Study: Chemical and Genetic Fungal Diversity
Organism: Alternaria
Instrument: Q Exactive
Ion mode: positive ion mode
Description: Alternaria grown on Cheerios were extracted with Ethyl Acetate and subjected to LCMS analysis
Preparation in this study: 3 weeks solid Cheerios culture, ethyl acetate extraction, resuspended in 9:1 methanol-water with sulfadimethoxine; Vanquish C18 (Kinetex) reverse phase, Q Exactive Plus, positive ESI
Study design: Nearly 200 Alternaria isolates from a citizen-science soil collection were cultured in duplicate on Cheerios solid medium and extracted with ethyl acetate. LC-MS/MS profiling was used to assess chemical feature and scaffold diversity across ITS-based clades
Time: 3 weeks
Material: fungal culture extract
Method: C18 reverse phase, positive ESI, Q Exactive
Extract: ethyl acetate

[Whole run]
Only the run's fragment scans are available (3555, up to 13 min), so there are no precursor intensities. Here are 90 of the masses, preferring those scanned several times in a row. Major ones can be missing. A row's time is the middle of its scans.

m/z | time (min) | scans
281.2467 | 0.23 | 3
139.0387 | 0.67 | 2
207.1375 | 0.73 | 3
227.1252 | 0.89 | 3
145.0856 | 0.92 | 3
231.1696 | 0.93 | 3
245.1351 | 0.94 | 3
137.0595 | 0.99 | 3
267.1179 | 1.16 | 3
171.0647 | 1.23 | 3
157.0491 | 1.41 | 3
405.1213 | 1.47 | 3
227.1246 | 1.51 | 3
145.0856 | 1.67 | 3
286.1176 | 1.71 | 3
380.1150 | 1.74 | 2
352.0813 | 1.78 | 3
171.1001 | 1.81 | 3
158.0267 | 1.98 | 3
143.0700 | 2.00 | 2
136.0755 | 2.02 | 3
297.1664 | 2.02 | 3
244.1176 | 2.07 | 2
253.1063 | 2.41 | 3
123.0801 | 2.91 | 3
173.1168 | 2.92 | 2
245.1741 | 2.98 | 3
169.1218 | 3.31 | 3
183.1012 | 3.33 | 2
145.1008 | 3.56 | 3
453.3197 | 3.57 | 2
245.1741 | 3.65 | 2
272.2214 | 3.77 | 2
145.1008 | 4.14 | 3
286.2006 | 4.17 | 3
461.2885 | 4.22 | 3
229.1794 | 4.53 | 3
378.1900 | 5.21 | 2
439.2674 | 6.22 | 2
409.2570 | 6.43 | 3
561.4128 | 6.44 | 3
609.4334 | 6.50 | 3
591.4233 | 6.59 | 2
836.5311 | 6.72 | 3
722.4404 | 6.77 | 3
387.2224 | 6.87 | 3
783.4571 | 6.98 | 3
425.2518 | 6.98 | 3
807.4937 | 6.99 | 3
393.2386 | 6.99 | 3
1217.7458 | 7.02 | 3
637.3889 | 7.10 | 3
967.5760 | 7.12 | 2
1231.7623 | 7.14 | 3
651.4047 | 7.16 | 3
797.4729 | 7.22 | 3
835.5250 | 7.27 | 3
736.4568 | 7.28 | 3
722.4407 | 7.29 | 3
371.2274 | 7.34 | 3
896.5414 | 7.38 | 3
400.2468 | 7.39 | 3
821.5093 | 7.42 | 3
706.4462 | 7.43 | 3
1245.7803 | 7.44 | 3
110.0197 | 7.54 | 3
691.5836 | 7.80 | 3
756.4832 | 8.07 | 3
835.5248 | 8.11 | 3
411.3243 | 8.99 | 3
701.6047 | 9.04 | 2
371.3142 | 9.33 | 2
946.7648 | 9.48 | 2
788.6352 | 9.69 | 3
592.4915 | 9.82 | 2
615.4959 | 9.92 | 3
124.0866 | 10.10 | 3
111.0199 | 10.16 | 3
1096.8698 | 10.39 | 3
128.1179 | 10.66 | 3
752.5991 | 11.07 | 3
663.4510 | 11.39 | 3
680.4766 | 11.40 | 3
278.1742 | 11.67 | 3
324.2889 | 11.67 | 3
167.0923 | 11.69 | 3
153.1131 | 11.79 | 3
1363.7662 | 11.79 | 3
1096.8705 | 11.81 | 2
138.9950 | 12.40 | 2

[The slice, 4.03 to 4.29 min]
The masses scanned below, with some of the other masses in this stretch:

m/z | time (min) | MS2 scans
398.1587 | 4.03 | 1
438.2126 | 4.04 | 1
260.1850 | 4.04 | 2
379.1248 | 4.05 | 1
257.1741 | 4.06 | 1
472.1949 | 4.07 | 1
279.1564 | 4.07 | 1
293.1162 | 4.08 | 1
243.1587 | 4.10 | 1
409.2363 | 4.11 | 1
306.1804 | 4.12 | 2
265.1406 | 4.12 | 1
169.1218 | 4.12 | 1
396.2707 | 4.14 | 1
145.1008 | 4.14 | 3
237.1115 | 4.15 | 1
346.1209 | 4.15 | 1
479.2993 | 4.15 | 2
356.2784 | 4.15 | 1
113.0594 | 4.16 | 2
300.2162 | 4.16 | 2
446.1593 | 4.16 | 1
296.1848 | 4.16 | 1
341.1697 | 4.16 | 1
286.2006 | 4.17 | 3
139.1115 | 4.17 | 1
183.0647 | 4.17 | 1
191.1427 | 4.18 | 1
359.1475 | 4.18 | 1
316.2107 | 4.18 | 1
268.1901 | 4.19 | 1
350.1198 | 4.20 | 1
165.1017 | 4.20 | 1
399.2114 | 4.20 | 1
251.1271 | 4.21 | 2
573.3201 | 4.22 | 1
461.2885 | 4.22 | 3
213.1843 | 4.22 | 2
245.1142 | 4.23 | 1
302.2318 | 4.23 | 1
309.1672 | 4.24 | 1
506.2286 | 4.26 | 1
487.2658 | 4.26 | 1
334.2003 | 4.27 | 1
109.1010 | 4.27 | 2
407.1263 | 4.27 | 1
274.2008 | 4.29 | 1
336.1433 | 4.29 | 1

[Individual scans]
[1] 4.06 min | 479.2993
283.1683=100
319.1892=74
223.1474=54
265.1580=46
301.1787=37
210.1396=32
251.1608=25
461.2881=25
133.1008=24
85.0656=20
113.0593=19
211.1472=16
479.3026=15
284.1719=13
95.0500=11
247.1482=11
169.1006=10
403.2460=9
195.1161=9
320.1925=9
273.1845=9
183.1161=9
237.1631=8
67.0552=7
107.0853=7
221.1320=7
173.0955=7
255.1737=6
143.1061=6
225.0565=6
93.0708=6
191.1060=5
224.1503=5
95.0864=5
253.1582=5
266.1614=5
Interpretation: Losses from the precursor: H2O to 461.2881. Likely formula C27H42O7 ([M+H]+, ion C27H43O7+). Estimated probability 0.99. Likely class: Steroids and steroid derivatives.

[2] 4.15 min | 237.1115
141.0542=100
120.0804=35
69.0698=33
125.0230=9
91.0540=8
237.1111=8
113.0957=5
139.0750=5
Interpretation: Fragments with one fitting formula: 141.0542 C7H9O3+, 125.0230 C6H5O3+, 120.0804 C8H10N+, 91.0540 C7H7+, 69.0698 C5H9+. Possible markers: 120.0804 (phenylalanine immonium). No confident formula. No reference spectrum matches.

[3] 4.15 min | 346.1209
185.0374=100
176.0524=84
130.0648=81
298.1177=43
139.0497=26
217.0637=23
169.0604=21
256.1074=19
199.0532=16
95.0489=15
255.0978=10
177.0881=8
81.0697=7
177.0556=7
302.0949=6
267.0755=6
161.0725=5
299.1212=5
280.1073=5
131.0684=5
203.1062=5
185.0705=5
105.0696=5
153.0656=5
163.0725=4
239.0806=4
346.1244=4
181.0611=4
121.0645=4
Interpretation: Likely formula C17H19N3O3S ([M+H]+, ion C17H20N3O3S+). Estimated probability 0.99.

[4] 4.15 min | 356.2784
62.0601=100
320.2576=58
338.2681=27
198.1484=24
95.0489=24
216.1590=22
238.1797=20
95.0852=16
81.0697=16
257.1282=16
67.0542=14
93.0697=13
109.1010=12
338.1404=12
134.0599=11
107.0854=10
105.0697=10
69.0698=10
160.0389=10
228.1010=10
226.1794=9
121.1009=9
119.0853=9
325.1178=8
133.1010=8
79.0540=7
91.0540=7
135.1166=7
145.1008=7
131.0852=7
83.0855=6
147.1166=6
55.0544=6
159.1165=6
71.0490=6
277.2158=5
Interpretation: Likely formula C20H37NO4 ([M+H]+, ion C20H38NO4+). Estimated probability 0.86.

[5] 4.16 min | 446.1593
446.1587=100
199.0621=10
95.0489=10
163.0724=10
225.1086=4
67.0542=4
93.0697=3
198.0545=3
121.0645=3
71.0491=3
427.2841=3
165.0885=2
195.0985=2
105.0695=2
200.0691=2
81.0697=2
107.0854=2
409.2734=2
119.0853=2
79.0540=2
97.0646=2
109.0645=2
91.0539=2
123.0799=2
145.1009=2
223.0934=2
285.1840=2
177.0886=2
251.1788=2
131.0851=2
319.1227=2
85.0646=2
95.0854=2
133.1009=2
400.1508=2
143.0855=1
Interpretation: Fragments with one fitting formula: 121.0645 C8H9O+, 95.0489 C6H7O+, 93.0697 C7H9+, 71.0491 C4H7O+, 67.0542 C5H7+. No confident formula. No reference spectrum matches.

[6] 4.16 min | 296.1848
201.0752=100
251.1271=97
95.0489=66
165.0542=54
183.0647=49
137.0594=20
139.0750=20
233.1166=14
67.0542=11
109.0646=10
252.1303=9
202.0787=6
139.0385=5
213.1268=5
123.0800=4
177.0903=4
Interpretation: Losses from the precursor: C2H7N to 251.1271. Likely formula C16H22O4 ([M+NH4]+, ion C16H26NO4+). Estimated probability 0.84.

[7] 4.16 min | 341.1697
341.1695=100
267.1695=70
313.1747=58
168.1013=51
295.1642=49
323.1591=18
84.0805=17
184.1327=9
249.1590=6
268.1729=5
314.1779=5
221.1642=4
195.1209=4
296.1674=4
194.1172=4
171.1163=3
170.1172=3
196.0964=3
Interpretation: Fragments: 313.1747 C15H25N2O5+, 295.1642 C15H23N2O4+, 267.1695 C14H23N2O3+, 168.1013 C9H14NO2+. Likely formula C16H24N2O6 ([M+H]+, ion C16H25N2O6+). Estimated probability 0.86.

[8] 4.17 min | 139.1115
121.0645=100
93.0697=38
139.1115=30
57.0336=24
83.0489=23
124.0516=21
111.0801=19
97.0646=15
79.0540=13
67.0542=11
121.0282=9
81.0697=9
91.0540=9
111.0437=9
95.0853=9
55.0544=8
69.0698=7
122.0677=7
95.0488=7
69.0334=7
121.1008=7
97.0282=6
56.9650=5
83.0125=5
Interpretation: Losses from the precursor: C2H4 to 111.0801, C3H6 to 97.0646, C2H6O to 93.0697, C4H8 to 83.0489. Likely formula C9H14O ([M+H]+, ion C9H15O+). A better scan would help confirm this. Estimated probability 0.84.

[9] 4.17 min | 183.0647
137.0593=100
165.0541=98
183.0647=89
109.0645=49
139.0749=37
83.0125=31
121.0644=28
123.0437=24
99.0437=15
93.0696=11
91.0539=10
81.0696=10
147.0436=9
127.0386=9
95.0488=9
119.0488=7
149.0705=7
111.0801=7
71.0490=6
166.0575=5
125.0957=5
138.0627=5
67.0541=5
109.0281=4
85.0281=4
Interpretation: The ion is C9H11O4+. Estimated probability 1.00.

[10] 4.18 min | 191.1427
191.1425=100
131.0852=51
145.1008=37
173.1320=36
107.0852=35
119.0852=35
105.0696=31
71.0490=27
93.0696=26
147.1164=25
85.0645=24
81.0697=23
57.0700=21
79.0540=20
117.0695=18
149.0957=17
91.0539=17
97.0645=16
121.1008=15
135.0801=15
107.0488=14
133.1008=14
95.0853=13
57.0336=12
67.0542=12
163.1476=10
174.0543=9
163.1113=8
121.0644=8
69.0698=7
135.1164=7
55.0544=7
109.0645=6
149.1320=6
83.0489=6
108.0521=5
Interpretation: The ion is C13H19O+. Estimated probability 1.00.

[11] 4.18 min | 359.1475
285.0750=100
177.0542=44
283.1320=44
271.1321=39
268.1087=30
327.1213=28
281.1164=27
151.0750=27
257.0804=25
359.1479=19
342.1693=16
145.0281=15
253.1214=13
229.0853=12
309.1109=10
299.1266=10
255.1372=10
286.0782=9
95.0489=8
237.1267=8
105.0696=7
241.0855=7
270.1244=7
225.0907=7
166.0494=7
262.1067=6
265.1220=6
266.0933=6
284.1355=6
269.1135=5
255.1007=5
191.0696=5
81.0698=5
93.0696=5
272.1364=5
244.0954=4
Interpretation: Losses from the precursor: CH4O to 327.1213, C2H4O2 to 299.1266. Likely formula C20H22O6 ([M+H]+, ion C20H23O6+). Estimated probability 0.85.

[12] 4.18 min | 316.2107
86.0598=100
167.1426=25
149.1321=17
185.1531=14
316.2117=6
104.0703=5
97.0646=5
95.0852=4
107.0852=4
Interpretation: Fragment formulas: 185.1531 C11H21O2+, 167.1426 C11H19O+, 149.1321 C11H17+, 86.0598 C4H8NO+. Likely formula C16H29NO5 ([M+H]+, ion C16H30NO5+). Estimated probability 0.99. Likely class: Carboxylic acids and derivatives.
Candidates for C16H29NO5 [M+H]+, with the chance of each:
O=C(O)CCCCCCCCCCC(=O)NCCCC(=O)O (in silico), p=11%
not listed, p=89%

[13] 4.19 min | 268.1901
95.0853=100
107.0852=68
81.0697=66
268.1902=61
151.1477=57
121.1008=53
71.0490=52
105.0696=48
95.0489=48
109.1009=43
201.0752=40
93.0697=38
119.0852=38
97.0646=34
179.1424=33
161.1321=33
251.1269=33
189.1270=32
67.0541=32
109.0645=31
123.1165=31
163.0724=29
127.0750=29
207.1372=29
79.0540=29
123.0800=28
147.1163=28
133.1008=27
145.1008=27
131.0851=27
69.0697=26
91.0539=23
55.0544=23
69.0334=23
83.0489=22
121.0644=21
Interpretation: Fragments: 107.0852 C8H11+, 95.0853 C7H11+, 81.0697 C6H9+. Likely formula C15H22O3 ([M+NH4]+, ion C15H26NO3+). Estimated probability 0.94.

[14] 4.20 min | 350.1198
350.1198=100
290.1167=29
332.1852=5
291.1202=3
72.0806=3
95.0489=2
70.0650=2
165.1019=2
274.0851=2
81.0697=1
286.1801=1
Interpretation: Tentative composition C15H21NNaO7+. Another ion of the same compound would help confirm this.

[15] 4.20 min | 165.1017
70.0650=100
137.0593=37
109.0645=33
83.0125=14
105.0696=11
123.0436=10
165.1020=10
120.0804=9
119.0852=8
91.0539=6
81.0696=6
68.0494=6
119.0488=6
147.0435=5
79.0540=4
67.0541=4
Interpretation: Assigned ions: 120.0804 C8H10N+, 109.0645 C7H9O+, 105.0696 C8H9+, 91.0539 C7H7+, 81.0696 C6H9+, 70.0650 C4H8N+. Likely formula C9H12N2O ([M+H]+, ion C9H13N2O+). Estimated probability 0.84.
Candidates for C9H12N2O [M+H]+, with the chance of each:
2-(1H-pyrrol-2-yl)pyrrolidine-1-carbaldehyde, O=CN1CCCC1c1ccc[nH]1, p=19%
3-pyrrol-1-ylpiperidin-2-one, O=C1NCCCC1n1cccc1, p=16%
pyrrolidin-2-yl(1H-pyrrol-2-yl)methanone, O=C(c1ccc[nH]1)C1CCCN1, p=7%
pyrrolidin-2-yl(pyrrol-1-yl)methanone, O=C(C1CCCN1)n1cccc1, p=5%
not listed, p=53%

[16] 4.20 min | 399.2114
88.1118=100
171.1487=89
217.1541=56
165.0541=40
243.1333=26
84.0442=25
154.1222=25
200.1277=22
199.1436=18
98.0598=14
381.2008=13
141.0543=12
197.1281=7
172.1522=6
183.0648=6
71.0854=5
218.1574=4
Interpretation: Losses from the precursor: H2O to 381.2008. Peaks explained: 217.1541 C10H21N2O3+, 171.1487 C9H19N2O+, 88.1118 C5H14N+. Likely formula C19H30N2O7 ([M+H]+, ion C19H31N2O7+). Estimated probability 0.77.

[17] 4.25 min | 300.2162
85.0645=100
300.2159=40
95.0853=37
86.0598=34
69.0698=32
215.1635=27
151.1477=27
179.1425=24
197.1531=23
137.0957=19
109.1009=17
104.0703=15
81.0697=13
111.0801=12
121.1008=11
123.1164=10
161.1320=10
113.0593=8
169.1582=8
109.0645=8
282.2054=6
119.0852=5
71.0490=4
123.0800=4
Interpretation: Fragment formulas: 215.1635 C12H23O3+, 151.1477 C11H19+, 95.0853 C7H11+, 86.0598 C4H8NO+, 85.0645 C5H9O+, 69.0698 C5H9+. The ion is C16H30NO4+. Estimated probability 0.99.

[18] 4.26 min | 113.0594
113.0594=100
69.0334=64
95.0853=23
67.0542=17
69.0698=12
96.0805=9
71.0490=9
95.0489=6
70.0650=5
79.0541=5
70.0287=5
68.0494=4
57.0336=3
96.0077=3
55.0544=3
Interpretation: Losses from the precursor: C2H2O to 71.0490, CO2 to 69.0698, CH2O2 to 67.0542. Fragment formulas: 69.0698 C5H9+, 69.0334 C4H5O+, 67.0542 C5H7+. Tentative composition C6H9O2+. Estimated probability 0.89.

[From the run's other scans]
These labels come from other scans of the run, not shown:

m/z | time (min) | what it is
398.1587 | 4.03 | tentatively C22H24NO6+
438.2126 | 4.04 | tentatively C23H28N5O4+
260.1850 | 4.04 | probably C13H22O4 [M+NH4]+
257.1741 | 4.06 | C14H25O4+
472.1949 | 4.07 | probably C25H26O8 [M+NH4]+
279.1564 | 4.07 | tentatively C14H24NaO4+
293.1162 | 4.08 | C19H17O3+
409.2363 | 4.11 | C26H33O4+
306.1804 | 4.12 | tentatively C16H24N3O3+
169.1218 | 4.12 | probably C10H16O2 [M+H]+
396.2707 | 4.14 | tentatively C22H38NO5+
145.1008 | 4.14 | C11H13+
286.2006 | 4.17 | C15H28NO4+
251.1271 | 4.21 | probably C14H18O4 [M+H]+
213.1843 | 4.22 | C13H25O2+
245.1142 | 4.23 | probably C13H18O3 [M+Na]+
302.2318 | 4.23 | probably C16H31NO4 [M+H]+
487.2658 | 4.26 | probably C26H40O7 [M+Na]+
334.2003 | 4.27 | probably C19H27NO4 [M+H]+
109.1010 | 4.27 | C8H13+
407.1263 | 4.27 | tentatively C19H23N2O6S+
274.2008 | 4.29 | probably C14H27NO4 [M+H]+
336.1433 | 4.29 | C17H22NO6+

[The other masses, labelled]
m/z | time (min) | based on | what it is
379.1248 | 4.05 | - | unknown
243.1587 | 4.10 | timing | probably [M+H]+ of the molecule that gives 260.1850 (C13H22O4)
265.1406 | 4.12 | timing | probably [M+Na]+ of the molecule that gives 260.1850 (C13H22O4)
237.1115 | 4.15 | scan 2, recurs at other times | unknown (perhaps background, or a peak's tail)
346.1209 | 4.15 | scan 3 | probably C17H19N3O3S [M+H]+
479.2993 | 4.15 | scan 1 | probably C27H42O7 [M+H]+
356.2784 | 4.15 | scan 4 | probably C20H37NO4 [M+H]+
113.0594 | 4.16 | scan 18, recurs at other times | tentatively C6H9O2+ (perhaps background, or a peak's tail)
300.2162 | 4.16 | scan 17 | C16H30NO4+
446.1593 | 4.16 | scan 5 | unknown
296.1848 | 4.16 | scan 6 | probably C16H22O4 [M+NH4]+
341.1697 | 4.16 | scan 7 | probably C16H24N2O6 [M+H]+
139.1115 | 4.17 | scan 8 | probably C9H14O [M+H]+
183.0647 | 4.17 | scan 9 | C9H11O4+
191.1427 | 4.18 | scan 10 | C13H19O+
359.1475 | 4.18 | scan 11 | probably C20H22O6 [M+H]+
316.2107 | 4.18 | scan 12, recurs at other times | probably C16H29NO5 [M+H]+ (perhaps background, or a peak's tail)
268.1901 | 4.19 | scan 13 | probably C15H22O3 [M+NH4]+
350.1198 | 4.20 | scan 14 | tentatively C15H21NNaO7+
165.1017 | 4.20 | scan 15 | probably C9H12N2O [M+H]+
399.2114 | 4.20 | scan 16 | probably C19H30N2O7 [M+H]+
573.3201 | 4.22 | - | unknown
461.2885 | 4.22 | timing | probably [M+H-H2O]+ of the molecule that gives 479.2993 (C27H42O7)
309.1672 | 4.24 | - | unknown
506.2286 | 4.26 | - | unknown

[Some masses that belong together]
- At 4.04 min, 3 masses probably come from one molecule, C13H22O4: 260.1850 [M+NH4]+, 243.1587 [M+H]+ and 265.1406 [M+Na]+.
- At 4.15 min, 2 masses probably come from one molecule, C27H42O7: 479.2993 [M+H]+ and 461.2885 [M+H-H2O]+.